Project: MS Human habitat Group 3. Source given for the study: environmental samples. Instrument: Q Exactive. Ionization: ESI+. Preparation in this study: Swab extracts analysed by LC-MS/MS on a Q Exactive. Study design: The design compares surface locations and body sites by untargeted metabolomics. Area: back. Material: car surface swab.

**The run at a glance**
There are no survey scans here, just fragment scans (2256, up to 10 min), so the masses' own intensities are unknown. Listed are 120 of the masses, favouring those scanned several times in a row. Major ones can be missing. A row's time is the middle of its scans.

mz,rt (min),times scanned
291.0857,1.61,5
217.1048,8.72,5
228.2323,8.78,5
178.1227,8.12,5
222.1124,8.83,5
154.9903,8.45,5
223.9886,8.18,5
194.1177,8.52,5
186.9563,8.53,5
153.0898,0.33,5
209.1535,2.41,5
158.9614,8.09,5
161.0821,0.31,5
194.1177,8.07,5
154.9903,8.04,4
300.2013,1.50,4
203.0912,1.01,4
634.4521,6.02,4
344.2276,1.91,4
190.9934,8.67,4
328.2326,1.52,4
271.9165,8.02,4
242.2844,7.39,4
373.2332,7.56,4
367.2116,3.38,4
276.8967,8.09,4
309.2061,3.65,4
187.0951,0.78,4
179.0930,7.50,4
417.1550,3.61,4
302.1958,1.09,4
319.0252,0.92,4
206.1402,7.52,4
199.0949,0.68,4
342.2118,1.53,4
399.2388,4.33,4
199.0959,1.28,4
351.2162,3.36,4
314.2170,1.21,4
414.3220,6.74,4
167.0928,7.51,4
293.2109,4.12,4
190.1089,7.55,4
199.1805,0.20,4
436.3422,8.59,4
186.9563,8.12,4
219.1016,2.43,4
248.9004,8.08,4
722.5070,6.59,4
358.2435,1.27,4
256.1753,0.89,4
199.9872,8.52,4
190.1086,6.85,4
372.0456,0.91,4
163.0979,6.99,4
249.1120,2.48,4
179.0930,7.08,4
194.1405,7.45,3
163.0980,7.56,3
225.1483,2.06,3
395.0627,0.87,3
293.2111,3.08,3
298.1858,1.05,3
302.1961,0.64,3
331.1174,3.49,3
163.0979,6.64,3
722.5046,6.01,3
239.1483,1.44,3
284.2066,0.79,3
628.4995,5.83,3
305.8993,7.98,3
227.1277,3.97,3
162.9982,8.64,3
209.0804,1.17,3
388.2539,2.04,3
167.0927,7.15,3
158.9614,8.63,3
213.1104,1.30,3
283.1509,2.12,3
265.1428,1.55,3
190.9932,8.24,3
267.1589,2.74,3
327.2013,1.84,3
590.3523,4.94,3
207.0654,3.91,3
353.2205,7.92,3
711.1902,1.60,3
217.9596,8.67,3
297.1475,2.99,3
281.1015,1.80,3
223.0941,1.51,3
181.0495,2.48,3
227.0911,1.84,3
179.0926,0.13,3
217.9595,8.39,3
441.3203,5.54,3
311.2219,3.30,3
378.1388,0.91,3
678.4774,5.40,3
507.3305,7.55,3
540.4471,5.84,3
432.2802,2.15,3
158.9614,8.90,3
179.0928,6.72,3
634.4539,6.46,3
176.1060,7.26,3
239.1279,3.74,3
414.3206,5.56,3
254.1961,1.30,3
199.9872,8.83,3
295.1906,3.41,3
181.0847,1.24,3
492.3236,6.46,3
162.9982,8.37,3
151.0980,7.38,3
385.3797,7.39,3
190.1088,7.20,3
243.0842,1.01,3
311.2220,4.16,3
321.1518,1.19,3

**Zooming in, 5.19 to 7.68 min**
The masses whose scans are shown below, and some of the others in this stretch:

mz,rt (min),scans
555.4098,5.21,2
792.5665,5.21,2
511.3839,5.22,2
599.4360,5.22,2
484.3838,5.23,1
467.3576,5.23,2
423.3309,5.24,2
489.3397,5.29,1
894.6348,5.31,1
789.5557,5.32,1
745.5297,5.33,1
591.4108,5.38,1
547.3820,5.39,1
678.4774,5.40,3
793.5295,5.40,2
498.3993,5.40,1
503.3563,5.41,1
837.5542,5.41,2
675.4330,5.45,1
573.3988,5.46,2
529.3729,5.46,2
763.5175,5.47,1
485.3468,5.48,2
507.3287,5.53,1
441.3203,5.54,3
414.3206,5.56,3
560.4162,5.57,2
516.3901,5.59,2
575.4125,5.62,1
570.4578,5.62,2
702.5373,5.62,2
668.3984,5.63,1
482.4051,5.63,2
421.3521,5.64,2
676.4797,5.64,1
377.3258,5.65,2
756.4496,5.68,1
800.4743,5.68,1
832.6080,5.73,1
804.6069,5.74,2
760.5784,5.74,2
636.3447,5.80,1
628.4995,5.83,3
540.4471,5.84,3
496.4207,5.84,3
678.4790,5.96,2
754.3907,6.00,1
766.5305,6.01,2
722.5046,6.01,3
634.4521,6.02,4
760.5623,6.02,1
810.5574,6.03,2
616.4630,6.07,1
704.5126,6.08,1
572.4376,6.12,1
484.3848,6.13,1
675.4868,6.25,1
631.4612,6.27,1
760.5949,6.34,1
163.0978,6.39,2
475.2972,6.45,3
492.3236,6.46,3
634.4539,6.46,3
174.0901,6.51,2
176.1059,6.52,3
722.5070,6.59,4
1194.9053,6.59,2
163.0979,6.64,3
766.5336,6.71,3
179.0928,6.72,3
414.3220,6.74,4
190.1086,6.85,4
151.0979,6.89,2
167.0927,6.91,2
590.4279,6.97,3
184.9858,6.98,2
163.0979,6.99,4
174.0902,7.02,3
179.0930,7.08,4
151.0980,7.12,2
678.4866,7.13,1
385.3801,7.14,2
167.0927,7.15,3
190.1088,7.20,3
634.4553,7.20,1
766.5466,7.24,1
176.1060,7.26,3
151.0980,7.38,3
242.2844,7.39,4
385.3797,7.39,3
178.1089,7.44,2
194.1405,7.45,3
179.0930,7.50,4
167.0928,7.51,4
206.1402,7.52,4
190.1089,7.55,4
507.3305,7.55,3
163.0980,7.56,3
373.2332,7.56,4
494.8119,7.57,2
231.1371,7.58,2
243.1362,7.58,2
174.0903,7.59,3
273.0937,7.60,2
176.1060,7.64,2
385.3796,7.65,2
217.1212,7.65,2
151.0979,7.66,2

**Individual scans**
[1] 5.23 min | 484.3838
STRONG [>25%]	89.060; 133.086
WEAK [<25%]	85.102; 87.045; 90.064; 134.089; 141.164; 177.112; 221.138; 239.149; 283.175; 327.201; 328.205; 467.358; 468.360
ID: [M+NH4]+ of C24H50O8; a weak lead is CCCCCCCCCCOCCOCCOCCOCCOCCOCCOCCO or something close to it. Estimated probability 0.65. Likely class: Organooxygen compounds.
Annotated peaks: 85.102: C6H13+; 89.060: C4H9O2+; 327.201: C14H31O8+; 467.358: C24H51O8+

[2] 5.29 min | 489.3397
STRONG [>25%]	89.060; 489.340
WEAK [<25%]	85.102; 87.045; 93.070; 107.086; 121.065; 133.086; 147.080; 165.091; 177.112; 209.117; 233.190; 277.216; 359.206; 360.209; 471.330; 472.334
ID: Comes out with scan 1, and the two masses fit one molecule, C24H50O8, as [M+NH4]+ there and [M+Na]+ here. That would make the ion C24H50NaO8+.
Annotated peaks: 85.102: C6H13+; 87.045: C4H7O2+; 89.060: C4H9O2+; 93.070: C7H9+; 107.086: C8H11+; 121.065: C8H9O+; 147.080: C10H11O+; 165.091: C10H13O2+; 209.117: C12H17O3+; 233.190: C16H25O+; 359.206: C16H32NaO7+; 471.330: C24H48NaO7+; 489.340: C24H50NaO8+ precursor

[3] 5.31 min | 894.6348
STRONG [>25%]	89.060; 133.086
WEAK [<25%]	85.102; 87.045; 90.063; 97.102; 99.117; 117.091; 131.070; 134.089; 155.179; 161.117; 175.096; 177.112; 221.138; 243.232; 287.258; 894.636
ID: Likely CCCCCCCCCCCOCCOCCOCCOCCOCCOCCOCCOCCOCCOCCOCCOCCOCCOCCOCCOCCO or a close isomer (C43H88O17, [M+NH4]+). Estimated probability 0.70. Likely class: Organooxygen compounds.
Annotated peaks: 85.102: C6H13+; 87.045: C4H7O2+; 89.060: C4H9O2+; 117.091: C6H13O2+; 131.070: C6H11O3+; 243.232: C15H31O2+; 894.636: C43H92NO17+ precursor

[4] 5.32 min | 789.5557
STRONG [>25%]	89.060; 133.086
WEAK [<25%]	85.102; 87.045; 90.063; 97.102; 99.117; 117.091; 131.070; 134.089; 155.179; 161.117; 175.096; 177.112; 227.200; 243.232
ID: [M+H]+ of C39H80O15; a weak lead is CCCCCCCCCCCOCCOCCOCCOCCOCCOCCOCCOCCOCCOCCOCCOCCOCCOCCO or something close to it. Estimated probability 0.51. Likely class: Organooxygen compounds.
Annotated peaks: 85.102: C6H13+; 87.045: C4H7O2+; 89.060: C4H9O2+; 117.091: C6H13O2+; 131.070: C6H11O3+
Possible structures for C39H80O15 [M+H]+ (probability): CCCCCCCCCCCOCCOCCOCCOCCOCCOCCOCCOCCOCCOCCOCCOCCOCCOCCO, p=34%; not listed, p=66%

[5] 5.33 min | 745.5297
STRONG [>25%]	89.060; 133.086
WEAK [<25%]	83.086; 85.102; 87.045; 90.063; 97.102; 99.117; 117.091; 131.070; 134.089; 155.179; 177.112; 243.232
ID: Tentative composition C37H77O14+. Estimated probability 0.83. Likely class: Organooxygen compounds.
Annotated peaks: 85.102: C6H13+; 87.045: C4H7O2+; 89.060: C4H9O2+; 117.091: C6H13O2+

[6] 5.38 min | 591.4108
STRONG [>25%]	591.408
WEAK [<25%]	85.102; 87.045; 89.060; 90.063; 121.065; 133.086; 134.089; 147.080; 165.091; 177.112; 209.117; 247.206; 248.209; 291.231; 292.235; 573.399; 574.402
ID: Tentative composition C31H59O10+. This ion alone may not settle the call. Estimated probability 0.78.
Annotated peaks: 85.102: C6H13+; 87.045: C4H7O2+; 89.060: C4H9O2+; 121.065: C8H9O+; 147.080: C10H11O+; 165.091: C10H13O2+; 209.117: C12H17O3+; 247.206: C17H27O+; 291.231: C19H31O2+; 573.399: C31H57O9+; 591.408: C31H59O10+ precursor

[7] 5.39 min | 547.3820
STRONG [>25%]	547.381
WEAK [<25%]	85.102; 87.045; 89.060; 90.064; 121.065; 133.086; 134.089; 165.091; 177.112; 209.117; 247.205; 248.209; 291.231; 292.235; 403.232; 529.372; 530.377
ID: C27H56NaO9+; most likely C27H56O9 as [M+Na]+. No structure assigned. Estimated probability 0.88. Likely class: Organooxygen compounds. This ion alone may not settle the call.
Annotated peaks: 85.102: C6H13+; 87.045: C4H7O2+; 89.060: C4H9O2+; 121.065: C8H9O+; 165.091: C10H13O2+; 209.117: C12H17O3+; 247.205: C17H27O+; 291.231: C19H31O2+; 403.232: C18H36NaO8+; 529.372: C27H54NaO8+; 547.381: C27H56NaO9+ precursor

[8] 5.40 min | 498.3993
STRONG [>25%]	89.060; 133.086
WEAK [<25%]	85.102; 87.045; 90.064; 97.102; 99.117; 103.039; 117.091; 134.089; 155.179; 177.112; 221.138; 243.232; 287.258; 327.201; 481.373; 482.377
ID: [M+NH4]+ of C25H52O8; a weak lead is CCCCCCCCCCCOCCOCCOCCOCCOCCOCCOCCO or something close to it. Estimated probability 0.56. Likely class: Organooxygen compounds.
Annotated peaks: 85.102: C6H13+; 87.045: C4H7O2+; 89.060: C4H9O2+; 103.039: C4H7O3+; 117.091: C6H13O2+; 243.232: C15H31O2+; 327.201: C14H31O8+; 481.373: C25H53O8+

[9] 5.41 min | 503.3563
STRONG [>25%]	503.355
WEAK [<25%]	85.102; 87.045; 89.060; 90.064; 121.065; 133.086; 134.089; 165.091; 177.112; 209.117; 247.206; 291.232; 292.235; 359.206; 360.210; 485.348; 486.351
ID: Comes out with scan 8, and the two masses fit one molecule, C25H52O8, as [M+NH4]+ there and [M+Na]+ here. Without that clue: Mass differences fit H2O to 485.348. Fragments with one fitting formula: 121.065 C8H9O+, 89.060 C4H9O2+, 87.045 C4H7O2+, 85.102 C6H13+. Often a marker: 89.060 (polyethylene glycol unit); isomers are possible. No formula scored well. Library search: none.

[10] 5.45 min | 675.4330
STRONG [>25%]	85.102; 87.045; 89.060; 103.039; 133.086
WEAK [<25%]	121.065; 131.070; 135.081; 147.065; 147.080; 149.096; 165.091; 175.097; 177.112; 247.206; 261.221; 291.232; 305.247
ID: C35H63O12+; most likely C35H62O12 as [M+H]+. No structure assigned. Estimated probability 0.84.
Annotated peaks: 85.102: C6H13+; 87.045: C4H7O2+; 89.060: C4H9O2+; 103.039: C4H7O3+; 121.065: C8H9O+; 131.070: C6H11O3+; 147.065: C6H11O4+; 147.080: C10H11O+; 149.096: C10H13O+; 165.091: C10H13O2+; 175.097: C8H15O4+; 247.206: C17H27O+; 261.221: C18H29O+; 291.232: C19H31O2+; 305.247: C20H33O2+
Possible structures for C35H62O12 [M+H]+ (probability): CCCCCCCCCc1ccc(OCCOCCOCCOCCOCCOCCOCCOCCOCCOCC(=O)O)cc1, p=47%; CCC(C)CCC(CC)c1ccc(OCCOCCOCCOCCOCCOCCOCCOCCOCCOCC(=O)O)cc1, p=3%; not listed, p=50%

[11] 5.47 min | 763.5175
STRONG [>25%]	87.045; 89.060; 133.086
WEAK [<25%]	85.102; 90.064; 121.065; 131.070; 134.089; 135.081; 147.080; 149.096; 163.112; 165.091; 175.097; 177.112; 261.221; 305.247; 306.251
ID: Tentative composition C40H75O13+. Estimated probability 0.77.
Annotated peaks: 85.102: C6H13+; 87.045: C4H7O2+; 89.060: C4H9O2+; 121.065: C8H9O+; 131.070: C6H11O3+; 147.080: C10H11O+; 149.096: C10H13O+; 163.112: C11H15O+; 165.091: C10H13O2+; 175.097: C8H15O4+; 261.221: C18H29O+; 305.247: C20H33O2+

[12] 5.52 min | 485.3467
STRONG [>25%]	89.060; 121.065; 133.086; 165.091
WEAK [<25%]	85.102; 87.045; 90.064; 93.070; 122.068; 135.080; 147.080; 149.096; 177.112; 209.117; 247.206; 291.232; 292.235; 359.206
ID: [M+H]+ of C27H48O7; a weak lead is CCCCCCCCCc1ccc(OCCOCCOCCOCCOCCOCCO)cc1 or something close to it. Estimated probability 0.51. Likely class: Benzene and substituted derivatives.
Annotated peaks: 85.102: C6H13+; 87.045: C4H7O2+; 93.070: C7H9+; 121.065: C8H9O+; 147.080: C10H11O+; 149.096: C10H13O+; 165.091: C10H13O2+; 209.117: C12H17O3+; 247.206: C17H27O+; 291.232: C19H31O2+; 359.206: C18H31O7+
Possible structures for C27H48O7 [M+H]+ (probability): CCCCCCCCCc1ccc(OCCOCCOCCOCCOCCOCCO)cc1, p=12%; CCCCCCC(C)(C)c1ccc(OCCOCCOCCOCCOCCOCCO)cc1, p=12%; not listed, p=76%

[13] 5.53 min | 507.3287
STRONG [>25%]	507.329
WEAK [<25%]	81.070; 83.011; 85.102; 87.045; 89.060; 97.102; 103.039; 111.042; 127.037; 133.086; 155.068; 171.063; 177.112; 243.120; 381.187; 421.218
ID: Comes out with scan 12, and the two masses fit one molecule, C27H48O7, as [M+H]+ there and [M+Na]+ here. [M+Na]+ of C27H48O7; a weak lead is CCCCCCCCCc1ccc(OCCOCCOCCOCCOCCOCCO)cc1 or something close to it. Estimated probability 0.50. Likely class: Benzene and substituted derivatives. This ion alone may not settle the call.
Annotated peaks: 81.070: C6H9+; 83.011: C2H4NaO2+; 85.102: C6H13+; 87.045: C4H7O2+; 97.102: C7H13+; 103.039: C4H7O3+; 111.042: C4H8NaO2+; 127.037: C4H8NaO3+; 155.068: C6H12NaO3+; 171.063: C6H12NaO4+; 243.120: C10H20NaO5+; 381.187: C18H30NaO7+; 507.329: C27H48NaO7+ precursor

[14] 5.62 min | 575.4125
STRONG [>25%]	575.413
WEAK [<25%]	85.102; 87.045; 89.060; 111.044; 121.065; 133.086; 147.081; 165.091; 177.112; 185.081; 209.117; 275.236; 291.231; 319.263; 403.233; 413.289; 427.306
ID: C29H60NaO9+; most likely C29H60O9 as [M+Na]+. No structure assigned. Estimated probability 0.85. Likely class: Organooxygen compounds. This ion alone may not settle the call.
Annotated peaks: 85.102: C6H13+; 87.045: C4H7O2+; 89.060: C4H9O2+; 111.044: C6H7O2+; 121.065: C8H9O+; 147.081: C10H11O+; 165.091: C10H13O2+; 185.081: C9H13O4+; 209.117: C12H17O3+; 275.236: C19H31O+; 291.231: C19H31O2+; 413.289: C21H42NaO6+; 575.413: C29H60NaO9+ precursor

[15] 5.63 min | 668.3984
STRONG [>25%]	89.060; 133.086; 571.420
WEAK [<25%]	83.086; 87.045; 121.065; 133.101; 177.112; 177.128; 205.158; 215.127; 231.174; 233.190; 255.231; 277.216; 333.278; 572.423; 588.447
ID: Fragments with one fitting formula: 121.065 C8H9O+, 89.060 C4H9O2+, 87.045 C4H7O2+, 83.086 C6H11+. Often a marker: 89.060 (polyethylene glycol unit); isomers are possible. No formula scored well. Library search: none.

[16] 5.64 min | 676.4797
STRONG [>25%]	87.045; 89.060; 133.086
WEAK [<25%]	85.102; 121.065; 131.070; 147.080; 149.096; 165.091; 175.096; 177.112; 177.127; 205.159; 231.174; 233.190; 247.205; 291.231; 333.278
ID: Fragments with one fitting formula: 149.096 C10H13O+, 131.070 C6H11O3+, 121.065 C8H9O+, 89.060 C4H9O2+, 87.045 C4H7O2+, 85.102 C6H13+. Often a marker: 89.060 (polyethylene glycol unit); isomers are possible. No formula scored well. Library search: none.

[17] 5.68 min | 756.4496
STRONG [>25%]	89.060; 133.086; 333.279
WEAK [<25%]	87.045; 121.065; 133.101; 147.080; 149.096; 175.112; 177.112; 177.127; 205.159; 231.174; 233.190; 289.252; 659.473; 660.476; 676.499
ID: Fragments with one fitting formula: 149.096 C10H13O+, 121.065 C8H9O+, 89.060 C4H9O2+, 87.045 C4H7O2+. Often a marker: 89.060 (polyethylene glycol unit); isomers are possible. Ranked ion formulas (unconfirmed): C37H67NNaO13+ 0.16. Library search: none.

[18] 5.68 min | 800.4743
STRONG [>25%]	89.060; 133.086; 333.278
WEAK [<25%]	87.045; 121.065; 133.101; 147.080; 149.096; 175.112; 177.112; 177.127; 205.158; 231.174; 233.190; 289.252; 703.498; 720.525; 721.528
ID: Fragments with one fitting formula: 121.065 C8H9O+, 89.060 C4H9O2+, 87.045 C4H7O2+. Often a marker: 89.060 (polyethylene glycol unit); isomers are possible. No formula scored well. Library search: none.

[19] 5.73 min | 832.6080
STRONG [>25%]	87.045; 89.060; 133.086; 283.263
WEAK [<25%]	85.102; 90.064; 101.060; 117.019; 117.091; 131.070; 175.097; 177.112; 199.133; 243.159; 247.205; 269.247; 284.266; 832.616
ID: Fragments with one fitting formula: 131.070 C6H11O3+, 117.091 C6H13O2+, 101.060 C5H9O2+, 89.060 C4H9O2+, 87.045 C4H7O2+, 85.102 C6H13+. Often a marker: 89.060 (polyethylene glycol unit); isomers are possible. No formula scored well. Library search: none.

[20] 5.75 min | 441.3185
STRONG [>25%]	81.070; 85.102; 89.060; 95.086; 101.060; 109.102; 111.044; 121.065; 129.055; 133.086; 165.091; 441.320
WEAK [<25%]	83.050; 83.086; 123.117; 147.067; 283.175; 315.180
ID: Fragments with one fitting formula: 147.067 C7H7N4+, 129.055 C6H9O3+, 123.117 C9H15+, 121.065 C8H9O+, 111.044 C6H7O2+, 109.102 C8H13+, 101.060 C5H9O2+, 95.086 C7H11+, 89.060 C4H9O2+, 85.102 C6H13+, 83.086 C6H11+, 83.050 C5H7O+, 81.070 C6H9+. Often a marker: 89.060 (polyethylene glycol unit); isomers are possible. No formula scored well. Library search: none.

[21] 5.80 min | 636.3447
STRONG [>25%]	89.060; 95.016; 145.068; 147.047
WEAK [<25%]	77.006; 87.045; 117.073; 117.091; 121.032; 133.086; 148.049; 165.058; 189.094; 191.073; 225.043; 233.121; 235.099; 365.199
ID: Fragments with one fitting formula: 89.060 C4H9O2+, 87.045 C4H7O2+. Often a marker: 89.060 (polyethylene glycol unit); isomers are possible. No formula scored well. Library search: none.

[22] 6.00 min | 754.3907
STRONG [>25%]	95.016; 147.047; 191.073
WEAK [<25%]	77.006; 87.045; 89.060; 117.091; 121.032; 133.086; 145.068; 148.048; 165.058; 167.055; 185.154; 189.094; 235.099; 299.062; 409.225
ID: Fragments with one fitting formula: 117.091 C6H13O2+, 89.060 C4H9O2+, 87.045 C4H7O2+. Often a marker: 89.060 (polyethylene glycol unit); isomers are possible. No formula scored well. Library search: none.

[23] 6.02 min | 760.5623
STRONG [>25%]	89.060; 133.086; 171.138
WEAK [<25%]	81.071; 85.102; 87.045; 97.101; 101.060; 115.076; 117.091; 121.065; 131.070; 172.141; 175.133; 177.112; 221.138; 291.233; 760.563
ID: Fragments with one fitting formula: 131.070 C6H11O3+, 117.091 C6H13O2+, 115.076 C6H11O2+, 101.060 C5H9O2+, 89.060 C4H9O2+, 87.045 C4H7O2+, 85.102 C6H13+. Often a marker: 89.060 (polyethylene glycol unit); isomers are possible. No formula scored well. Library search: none.

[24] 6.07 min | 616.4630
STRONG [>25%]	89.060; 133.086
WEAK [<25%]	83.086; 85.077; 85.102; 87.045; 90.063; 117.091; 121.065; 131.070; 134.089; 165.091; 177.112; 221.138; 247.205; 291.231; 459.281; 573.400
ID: [M+NH4]+ of C30H62O11; a weak lead is CCCCCCCCCCOCCOCCOCCOCCOCCOCCOCCOCCOCCOCCO or something close to it. Estimated probability 0.58. Likely class: Organooxygen compounds.
Annotated peaks: 85.102: C6H13+; 87.045: C4H7O2+; 89.060: C4H9O2+; 117.091: C6H13O2+; 121.065: C8H9O+; 131.070: C6H11O3+; 221.138: C10H21O5+; 291.231: C19H31O2+; 459.281: C20H43O11+

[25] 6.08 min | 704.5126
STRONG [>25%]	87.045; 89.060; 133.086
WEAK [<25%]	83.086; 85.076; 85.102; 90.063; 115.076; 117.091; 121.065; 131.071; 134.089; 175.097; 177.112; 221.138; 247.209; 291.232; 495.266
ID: [M+NH4]+ of C34H70O13; a weak lead is CCCCCCCCCCOCCOCCOCCOCCOCCOCCOCCOCCOCCOCCOCCOCCO or something close to it. Estimated probability 0.52. Likely class: Organooxygen compounds.
Annotated peaks: 83.086: C6H11+; 85.102: C6H13+; 87.045: C4H7O2+; 89.060: C4H9O2+; 117.091: C6H13O2+; 131.071: C6H11O3+; 175.097: C8H15O4+; 221.138: C10H21O5+; 291.232: C19H31O2+

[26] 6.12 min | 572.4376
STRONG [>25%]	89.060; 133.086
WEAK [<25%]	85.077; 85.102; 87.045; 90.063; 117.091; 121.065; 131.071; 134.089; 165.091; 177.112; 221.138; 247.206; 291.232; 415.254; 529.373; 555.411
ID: [M+NH4]+ of C28H58O10; a weak lead is CCCCCCCCCCOCCOCCOCCOCCOCCOCCOCCOCCOCCO or something close to it. Estimated probability 0.50. Likely class: Organooxygen compounds.
Annotated peaks: 85.102: C6H13+; 87.045: C4H7O2+; 89.060: C4H9O2+; 121.065: C8H9O+; 131.071: C6H11O3+; 291.232: C19H31O2+; 415.254: C18H39O10+

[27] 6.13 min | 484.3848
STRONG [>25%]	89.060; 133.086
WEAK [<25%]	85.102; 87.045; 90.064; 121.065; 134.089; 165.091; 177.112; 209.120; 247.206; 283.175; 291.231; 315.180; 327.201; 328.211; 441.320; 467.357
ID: [M+NH4]+ of C24H50O8; a weak lead is CCCCCCCCCCOCCOCCOCCOCCOCCOCCOCCO or something close to it. Estimated probability 0.63. Likely class: Organooxygen compounds.
Annotated peaks: 85.102: C6H13+; 87.045: C4H7O2+; 89.060: C4H9O2+; 121.065: C8H9O+; 165.091: C10H13O2+; 247.206: C17H27O+; 327.201: C14H31O8+; 467.357: C24H51O8+

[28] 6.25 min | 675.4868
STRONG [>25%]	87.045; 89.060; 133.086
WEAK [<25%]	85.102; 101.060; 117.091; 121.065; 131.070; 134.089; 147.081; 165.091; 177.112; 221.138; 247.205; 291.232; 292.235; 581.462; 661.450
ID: Fragments with one fitting formula: 131.070 C6H11O3+, 121.065 C8H9O+, 117.091 C6H13O2+, 101.060 C5H9O2+, 89.060 C4H9O2+, 87.045 C4H7O2+, 85.102 C6H13+. Often a marker: 89.060 (polyethylene glycol unit); isomers are possible. No formula scored well. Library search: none.

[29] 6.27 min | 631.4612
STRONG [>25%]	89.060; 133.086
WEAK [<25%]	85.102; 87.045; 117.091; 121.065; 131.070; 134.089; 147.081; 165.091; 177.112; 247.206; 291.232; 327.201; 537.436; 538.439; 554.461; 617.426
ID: Fragments with one fitting formula: 131.070 C6H11O3+, 121.065 C8H9O+, 117.091 C6H13O2+, 89.060 C4H9O2+, 87.045 C4H7O2+, 85.102 C6H13+. Often a marker: 89.060 (polyethylene glycol unit); isomers are possible. No formula scored well. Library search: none.

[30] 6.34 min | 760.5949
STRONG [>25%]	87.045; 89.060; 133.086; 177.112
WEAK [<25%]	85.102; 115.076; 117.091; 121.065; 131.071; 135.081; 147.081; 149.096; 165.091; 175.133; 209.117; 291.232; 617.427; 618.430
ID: Fragments with one fitting formula: 149.096 C10H13O+, 131.071 C6H11O3+, 121.065 C8H9O+, 117.091 C6H13O2+, 115.076 C6H11O2+, 89.060 C4H9O2+, 87.045 C4H7O2+, 85.102 C6H13+. Often a marker: 89.060 (polyethylene glycol unit); isomers are possible. No formula scored well. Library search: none.

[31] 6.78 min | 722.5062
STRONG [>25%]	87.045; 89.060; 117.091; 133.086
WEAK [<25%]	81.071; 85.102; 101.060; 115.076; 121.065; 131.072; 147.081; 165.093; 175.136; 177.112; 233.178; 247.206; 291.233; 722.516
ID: [M+NH4]+ of C37H68O12; a weak lead is CCCCCCCCCc1ccc(OCCOCCOCCOCCOCCOCCOCCOCCOCCOCCOCCO)cc1 or something close to it. Estimated probability 0.52. Likely class: Phenol ethers.
Annotated peaks: 81.071: C6H9+; 85.102: C6H13+; 87.045: C4H7O2+; 89.060: C4H9O2+; 101.060: C5H9O2+; 115.076: C6H11O2+; 117.091: C6H13O2+; 121.065: C8H9O+; 147.081: C10H11O+; 247.206: C17H27O+; 291.233: C19H31O2+
Possible structures for C37H68O12 [M+NH4]+ (probability): CCCCCCCCCc1ccc(OCCOCCOCCOCCOCCOCCOCCOCCOCCOCCOCCO)cc1, p=34%; CCCCCCC(C)(C)c1ccc(OCCOCCOCCOCCOCCOCCOCCOCCOCCOCCOCCO)cc1, p=9%; CCC(C)CCC(CC)c1ccc(OCCOCCOCCOCCOCCOCCOCCOCCOCCOCCOCCO)cc1, p=4%; not listed, p=53%

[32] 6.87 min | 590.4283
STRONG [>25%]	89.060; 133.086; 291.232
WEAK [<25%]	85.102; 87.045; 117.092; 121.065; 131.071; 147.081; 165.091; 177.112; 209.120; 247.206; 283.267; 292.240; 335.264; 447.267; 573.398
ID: [M+NH4]+ of C31H56O9; a weak lead is CCCCCCCCCc1ccc(OCCOCCOCCOCCOCCOCCOCCOCCO)cc1 or something close to it. Estimated probability 0.52. Likely class: Phenol ethers.
Annotated peaks: 85.102: C6H13+; 87.045: C4H7O2+; 117.092: C6H13O2+; 121.065: C8H9O+; 131.071: C6H11O3+; 147.081: C10H11O+; 165.091: C10H13O2+; 247.206: C17H27O+; 291.232: C19H31O2+
Possible structures for C31H56O9 [M+NH4]+ (probability): CCCCCCCCCc1ccc(OCCOCCOCCOCCOCCOCCOCCOCCO)cc1, p=30%; CCCCCCC(C)(C)c1ccc(OCCOCCOCCOCCOCCOCCOCCOCCO)cc1, p=20%; not listed, p=50%

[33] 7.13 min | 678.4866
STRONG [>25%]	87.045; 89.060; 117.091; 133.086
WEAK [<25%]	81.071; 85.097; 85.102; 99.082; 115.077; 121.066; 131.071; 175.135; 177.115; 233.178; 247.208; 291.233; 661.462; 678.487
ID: Fragments with one fitting formula: 117.091 C6H13O2+, 89.060 C4H9O2+, 87.045 C4H7O2+. Often a marker: 89.060 (polyethylene glycol unit); isomers are possible. No formula scored well. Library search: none.

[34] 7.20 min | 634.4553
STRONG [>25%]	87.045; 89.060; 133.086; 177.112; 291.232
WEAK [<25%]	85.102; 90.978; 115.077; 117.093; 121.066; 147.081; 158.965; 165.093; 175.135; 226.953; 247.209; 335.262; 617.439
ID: Tentatively Nonoxynol-9, CCCCCCCCCc1ccc(OCCOCCOCCOCCOCCOCCOCCOCCOCCO)cc1 (C33H60O10, [M+NH4]+). Estimated probability 0.60. Likely class: Phenol ethers.
Annotated peaks: 87.045: C4H7O2+; 89.060: C4H9O2+; 147.081: C10H11O+; 291.232: C19H31O2+
Possible structures for C33H60O10 [M+NH4]+ (probability): Nonoxynol-9, CCCCCCCCCc1ccc(OCCOCCOCCOCCOCCOCCOCCOCCOCCO)cc1, p=60%; CCC(C)CCC(CC)c1ccc(OCCOCCOCCOCCOCCOCCOCCOCCOCCO)cc1, p=6%; CCC(C)CC(C)(CC)c1ccc(OCCOCCOCCOCCOCCOCCOCCOCCOCCO)cc1, p=5%; CCCCCCCCCc1ccccc1OCCOCCOCCOCCOCCOCCOCCOCCOCCO, p=3%; not listed, p=26%

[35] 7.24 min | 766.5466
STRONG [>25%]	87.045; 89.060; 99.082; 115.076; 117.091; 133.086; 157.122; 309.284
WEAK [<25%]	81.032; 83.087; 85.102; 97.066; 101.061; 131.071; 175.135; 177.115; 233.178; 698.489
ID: Fragments with one fitting formula: 131.071 C6H11O3+, 117.091 C6H13O2+, 115.076 C6H11O2+, 89.060 C4H9O2+, 87.045 C4H7O2+. Often a marker: 89.060 (polyethylene glycol unit); isomers are possible. No formula scored well. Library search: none.

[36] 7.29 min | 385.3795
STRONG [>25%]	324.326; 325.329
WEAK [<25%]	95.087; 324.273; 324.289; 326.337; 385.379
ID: C23H49N2O2+; most likely C23H48N2O2 as [M+H]+. No structure assigned. Estimated probability 0.72.
Annotated peaks: 324.326: C21H42NO+; 385.379: C23H49N2O2+ precursor
Possible structures for C23H48N2O2 [M+H]+ (probability): N,N-dimethyl-3-(octadecanoylamino)propan-1-amine oxide, CCCCCCCCCCCCCCCCCC(=O)NCCC[N+](C)(C)[O-], p=49%; not listed, p=51%

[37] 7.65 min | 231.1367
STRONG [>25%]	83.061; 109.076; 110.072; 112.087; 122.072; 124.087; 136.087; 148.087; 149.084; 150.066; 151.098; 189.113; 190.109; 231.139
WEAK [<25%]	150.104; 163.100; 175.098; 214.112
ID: Fragments with one fitting formula: 151.098 C7H11N4+, 148.087 C8H10N3+, 136.087 C7H10N3+, 124.087 C6H10N3+, 122.072 C6H8N3+, 112.087 C5H10N3+, 110.072 C5H8N3+, 109.076 C6H9N2+, 83.061 C4H7N2+. Often a marker: 110.072 (histidine immonium); isomers are possible. No formula scored well. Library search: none.

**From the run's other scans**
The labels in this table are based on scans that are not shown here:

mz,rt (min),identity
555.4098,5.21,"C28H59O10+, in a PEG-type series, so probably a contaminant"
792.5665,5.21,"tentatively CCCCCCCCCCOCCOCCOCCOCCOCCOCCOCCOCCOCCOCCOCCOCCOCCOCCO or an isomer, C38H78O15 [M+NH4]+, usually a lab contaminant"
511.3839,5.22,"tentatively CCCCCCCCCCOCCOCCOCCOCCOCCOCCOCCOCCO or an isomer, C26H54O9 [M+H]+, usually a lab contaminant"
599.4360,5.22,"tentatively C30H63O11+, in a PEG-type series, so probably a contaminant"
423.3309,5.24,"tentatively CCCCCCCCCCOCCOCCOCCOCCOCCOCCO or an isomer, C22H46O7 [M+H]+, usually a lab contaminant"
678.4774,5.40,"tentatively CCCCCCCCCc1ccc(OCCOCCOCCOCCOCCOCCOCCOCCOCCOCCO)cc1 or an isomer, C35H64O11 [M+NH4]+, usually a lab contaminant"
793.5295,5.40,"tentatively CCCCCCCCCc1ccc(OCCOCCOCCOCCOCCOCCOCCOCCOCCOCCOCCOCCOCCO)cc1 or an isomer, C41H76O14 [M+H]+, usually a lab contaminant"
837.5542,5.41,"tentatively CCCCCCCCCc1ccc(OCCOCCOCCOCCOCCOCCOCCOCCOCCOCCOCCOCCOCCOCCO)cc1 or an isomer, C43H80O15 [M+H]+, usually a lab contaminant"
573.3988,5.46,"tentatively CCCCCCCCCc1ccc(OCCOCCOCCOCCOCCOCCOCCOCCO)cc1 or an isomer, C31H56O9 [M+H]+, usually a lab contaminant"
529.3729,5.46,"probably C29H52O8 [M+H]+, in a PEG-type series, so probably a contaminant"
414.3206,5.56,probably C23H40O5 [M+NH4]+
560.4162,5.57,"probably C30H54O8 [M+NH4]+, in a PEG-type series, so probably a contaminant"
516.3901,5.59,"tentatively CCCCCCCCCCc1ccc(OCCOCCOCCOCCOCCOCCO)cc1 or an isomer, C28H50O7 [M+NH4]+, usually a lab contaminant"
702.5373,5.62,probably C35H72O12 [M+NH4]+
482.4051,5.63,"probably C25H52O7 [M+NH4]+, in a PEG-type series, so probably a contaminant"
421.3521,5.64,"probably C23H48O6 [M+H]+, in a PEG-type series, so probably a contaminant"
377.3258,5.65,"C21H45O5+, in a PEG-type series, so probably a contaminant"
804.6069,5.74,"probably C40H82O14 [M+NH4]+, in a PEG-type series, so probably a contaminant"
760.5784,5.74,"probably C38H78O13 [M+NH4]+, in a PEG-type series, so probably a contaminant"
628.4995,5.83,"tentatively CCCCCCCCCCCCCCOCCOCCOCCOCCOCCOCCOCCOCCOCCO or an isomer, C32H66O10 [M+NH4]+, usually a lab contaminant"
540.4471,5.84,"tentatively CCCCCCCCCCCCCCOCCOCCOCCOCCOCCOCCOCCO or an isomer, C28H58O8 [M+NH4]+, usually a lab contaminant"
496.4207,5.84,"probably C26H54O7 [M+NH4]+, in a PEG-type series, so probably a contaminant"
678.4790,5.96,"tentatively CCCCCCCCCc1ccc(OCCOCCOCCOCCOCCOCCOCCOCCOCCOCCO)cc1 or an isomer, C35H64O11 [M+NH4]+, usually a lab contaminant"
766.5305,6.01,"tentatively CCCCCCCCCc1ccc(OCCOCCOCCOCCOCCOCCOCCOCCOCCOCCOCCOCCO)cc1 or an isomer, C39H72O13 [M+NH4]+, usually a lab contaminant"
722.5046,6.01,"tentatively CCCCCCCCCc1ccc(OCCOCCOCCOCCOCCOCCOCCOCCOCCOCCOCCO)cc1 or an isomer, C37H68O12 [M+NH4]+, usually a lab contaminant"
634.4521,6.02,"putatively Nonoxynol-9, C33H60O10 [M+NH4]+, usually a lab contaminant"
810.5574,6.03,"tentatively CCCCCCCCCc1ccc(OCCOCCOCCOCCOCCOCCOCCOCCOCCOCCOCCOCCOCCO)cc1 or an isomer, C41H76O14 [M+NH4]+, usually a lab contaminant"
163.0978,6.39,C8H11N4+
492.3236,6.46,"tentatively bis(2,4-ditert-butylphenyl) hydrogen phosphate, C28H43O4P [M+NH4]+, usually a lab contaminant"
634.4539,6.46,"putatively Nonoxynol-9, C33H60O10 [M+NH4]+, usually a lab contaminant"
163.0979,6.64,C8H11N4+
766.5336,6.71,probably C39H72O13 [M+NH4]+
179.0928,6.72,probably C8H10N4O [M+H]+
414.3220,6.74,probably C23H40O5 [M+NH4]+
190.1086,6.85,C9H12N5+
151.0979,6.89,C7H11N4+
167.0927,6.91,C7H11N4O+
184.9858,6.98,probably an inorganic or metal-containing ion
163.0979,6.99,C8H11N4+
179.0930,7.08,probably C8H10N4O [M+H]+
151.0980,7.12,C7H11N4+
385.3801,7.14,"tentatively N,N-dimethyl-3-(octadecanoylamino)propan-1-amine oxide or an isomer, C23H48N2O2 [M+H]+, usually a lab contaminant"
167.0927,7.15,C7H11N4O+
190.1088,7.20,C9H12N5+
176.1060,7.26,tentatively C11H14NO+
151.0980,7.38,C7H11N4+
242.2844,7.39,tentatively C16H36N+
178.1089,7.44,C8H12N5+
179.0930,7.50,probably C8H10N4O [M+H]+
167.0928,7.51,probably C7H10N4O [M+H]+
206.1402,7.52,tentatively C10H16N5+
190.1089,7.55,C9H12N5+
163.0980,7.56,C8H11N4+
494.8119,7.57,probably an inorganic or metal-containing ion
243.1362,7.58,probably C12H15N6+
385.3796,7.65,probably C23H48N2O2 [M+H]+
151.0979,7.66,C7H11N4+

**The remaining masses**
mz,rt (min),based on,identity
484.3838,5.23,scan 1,"tentatively CCCCCCCCCCOCCOCCOCCOCCOCCOCCOCCO or an isomer, C24H50O8 [M+NH4]+, usually a lab contaminant"
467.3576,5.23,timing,"probably [M+H]+ of the molecule that gives 484.3838 (tentatively CCCCCCCCCCOCCOCCOCCOCCOCCOCCOCCO or an isomer), usually a lab contaminant"
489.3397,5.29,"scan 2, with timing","probably [M+Na]+ of the molecule that gives 484.3838 (tentatively CCCCCCCCCCOCCOCCOCCOCCOCCOCCOCCO or an isomer), usually a lab contaminant"
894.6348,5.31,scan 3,"likely CCCCCCCCCCCOCCOCCOCCOCCOCCOCCOCCOCCOCCOCCOCCOCCOCCOCCOCCOCCO or an isomer, C43H88O17 [M+NH4]+, usually a lab contaminant"
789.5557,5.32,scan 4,"tentatively CCCCCCCCCCCOCCOCCOCCOCCOCCOCCOCCOCCOCCOCCOCCOCCOCCOCCO or an isomer, C39H80O15 [M+H]+, usually a lab contaminant"
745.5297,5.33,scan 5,"tentatively C37H77O14+, in a PEG-type series, so probably a contaminant"
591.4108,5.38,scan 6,tentatively C31H59O10+
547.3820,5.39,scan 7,probably C27H56O9 [M+Na]+
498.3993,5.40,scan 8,"tentatively CCCCCCCCCCCOCCOCCOCCOCCOCCOCCOCCO or an isomer, C25H52O8 [M+NH4]+, usually a lab contaminant"
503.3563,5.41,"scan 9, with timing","probably [M+Na]+ of the molecule that gives 498.3993 (tentatively CCCCCCCCCCCOCCOCCOCCOCCOCCOCCOCCO or an isomer), usually a lab contaminant"
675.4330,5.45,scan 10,probably C35H62O12 [M+H]+
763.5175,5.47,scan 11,"tentatively C40H75O13+, in a PEG-type series, so probably a contaminant"
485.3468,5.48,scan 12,"tentatively CCCCCCCCCc1ccc(OCCOCCOCCOCCOCCOCCO)cc1 or an isomer, C27H48O7 [M+H]+, usually a lab contaminant"
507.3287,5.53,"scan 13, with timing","probably [M+Na]+ of the molecule that gives 485.3468 (tentatively CCCCCCCCCc1ccc(OCCOCCOCCOCCOCCOCCO)cc1 or an isomer), usually a lab contaminant"
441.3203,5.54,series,"probably an ethoxylated polymer, in a series 44.026 Da apart in neutral mass"
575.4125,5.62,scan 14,probably C29H60O9 [M+Na]+
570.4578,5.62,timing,probably [M+NH4]+ of the molecule that gives 575.4125 (C29H60O9)
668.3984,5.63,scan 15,unassigned
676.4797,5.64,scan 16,unassigned
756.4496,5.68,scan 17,unassigned
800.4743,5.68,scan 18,unassigned
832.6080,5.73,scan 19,unassigned
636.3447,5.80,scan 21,unassigned
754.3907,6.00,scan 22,unassigned
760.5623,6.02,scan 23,unassigned
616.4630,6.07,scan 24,"tentatively CCCCCCCCCCOCCOCCOCCOCCOCCOCCOCCOCCOCCOCCO or an isomer, C30H62O11 [M+NH4]+, usually a lab contaminant"
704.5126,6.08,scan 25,"tentatively CCCCCCCCCCOCCOCCOCCOCCOCCOCCOCCOCCOCCOCCOCCOCCO or an isomer, C34H70O13 [M+NH4]+, usually a lab contaminant"
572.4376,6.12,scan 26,"tentatively CCCCCCCCCCOCCOCCOCCOCCOCCOCCOCCOCCOCCO or an isomer, C28H58O10 [M+NH4]+, usually a lab contaminant"
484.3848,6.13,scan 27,"tentatively CCCCCCCCCCOCCOCCOCCOCCOCCOCCOCCO or an isomer, C24H50O8 [M+NH4]+, usually a lab contaminant"
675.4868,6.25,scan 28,unassigned
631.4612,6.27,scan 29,unassigned
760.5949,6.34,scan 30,unassigned
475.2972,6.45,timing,"probably [M+H]+ of the molecule that gives 492.3236 (C28H43O4P), usually a lab contaminant"
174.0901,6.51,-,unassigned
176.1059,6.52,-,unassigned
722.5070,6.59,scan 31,"tentatively CCCCCCCCCc1ccc(OCCOCCOCCOCCOCCOCCOCCOCCOCCOCCOCCO)cc1 or an isomer, C37H68O12 [M+NH4]+, usually a lab contaminant"
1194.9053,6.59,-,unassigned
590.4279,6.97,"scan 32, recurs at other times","tentatively CCCCCCCCCc1ccc(OCCOCCOCCOCCOCCOCCOCCOCCO)cc1 or an isomer, C31H56O9 [M+NH4]+, usually a lab contaminant (perhaps background, or a peak's tail)"
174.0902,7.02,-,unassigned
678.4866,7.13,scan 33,unassigned
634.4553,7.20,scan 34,"tentatively Nonoxynol-9, C33H60O10 [M+NH4]+, usually a lab contaminant"
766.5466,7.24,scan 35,unassigned
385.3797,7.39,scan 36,probably C23H48N2O2 [M+H]+
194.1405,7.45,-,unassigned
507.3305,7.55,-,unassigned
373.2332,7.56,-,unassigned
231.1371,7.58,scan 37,unassigned
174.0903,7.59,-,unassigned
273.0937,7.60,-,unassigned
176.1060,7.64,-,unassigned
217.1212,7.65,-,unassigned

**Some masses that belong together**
- At 5.23 min, 3 masses probably come from one molecule, tentatively CCCCCCCCCCOCCOCCOCCOCCOCCOCCOCCO or an isomer (C24H50O8), usually a lab contaminant: 484.3838 [M+NH4]+, 467.3576 [M+H]+ and 489.3397 [M+Na]+.
- At 5.40 min, 2 masses probably come from one molecule, tentatively CCCCCCCCCCCOCCOCCOCCOCCOCCOCCOCCO or an isomer (C25H52O8), usually a lab contaminant: 498.3993 [M+NH4]+ and 503.3563 [M+Na]+.
- At 5.48 min, 2 masses probably come from one molecule, tentatively CCCCCCCCCc1ccc(OCCOCCOCCOCCOCCOCCO)cc1 or an isomer (C27H48O7), usually a lab contaminant: 485.3468 [M+H]+ and 507.3287 [M+Na]+.
- At 5.62 min, 2 masses probably come from one molecule, C29H60O9: 575.4125 [M+Na]+ and 570.4578 [M+NH4]+.
- At 6.46 min, 2 masses probably come from one molecule, tentatively bis(2,4-ditert-butylphenyl) hydrogen phosphate (C28H43O4P), usually a lab contaminant: 492.3236 [M+NH4]+ and 475.2972 [M+H]+.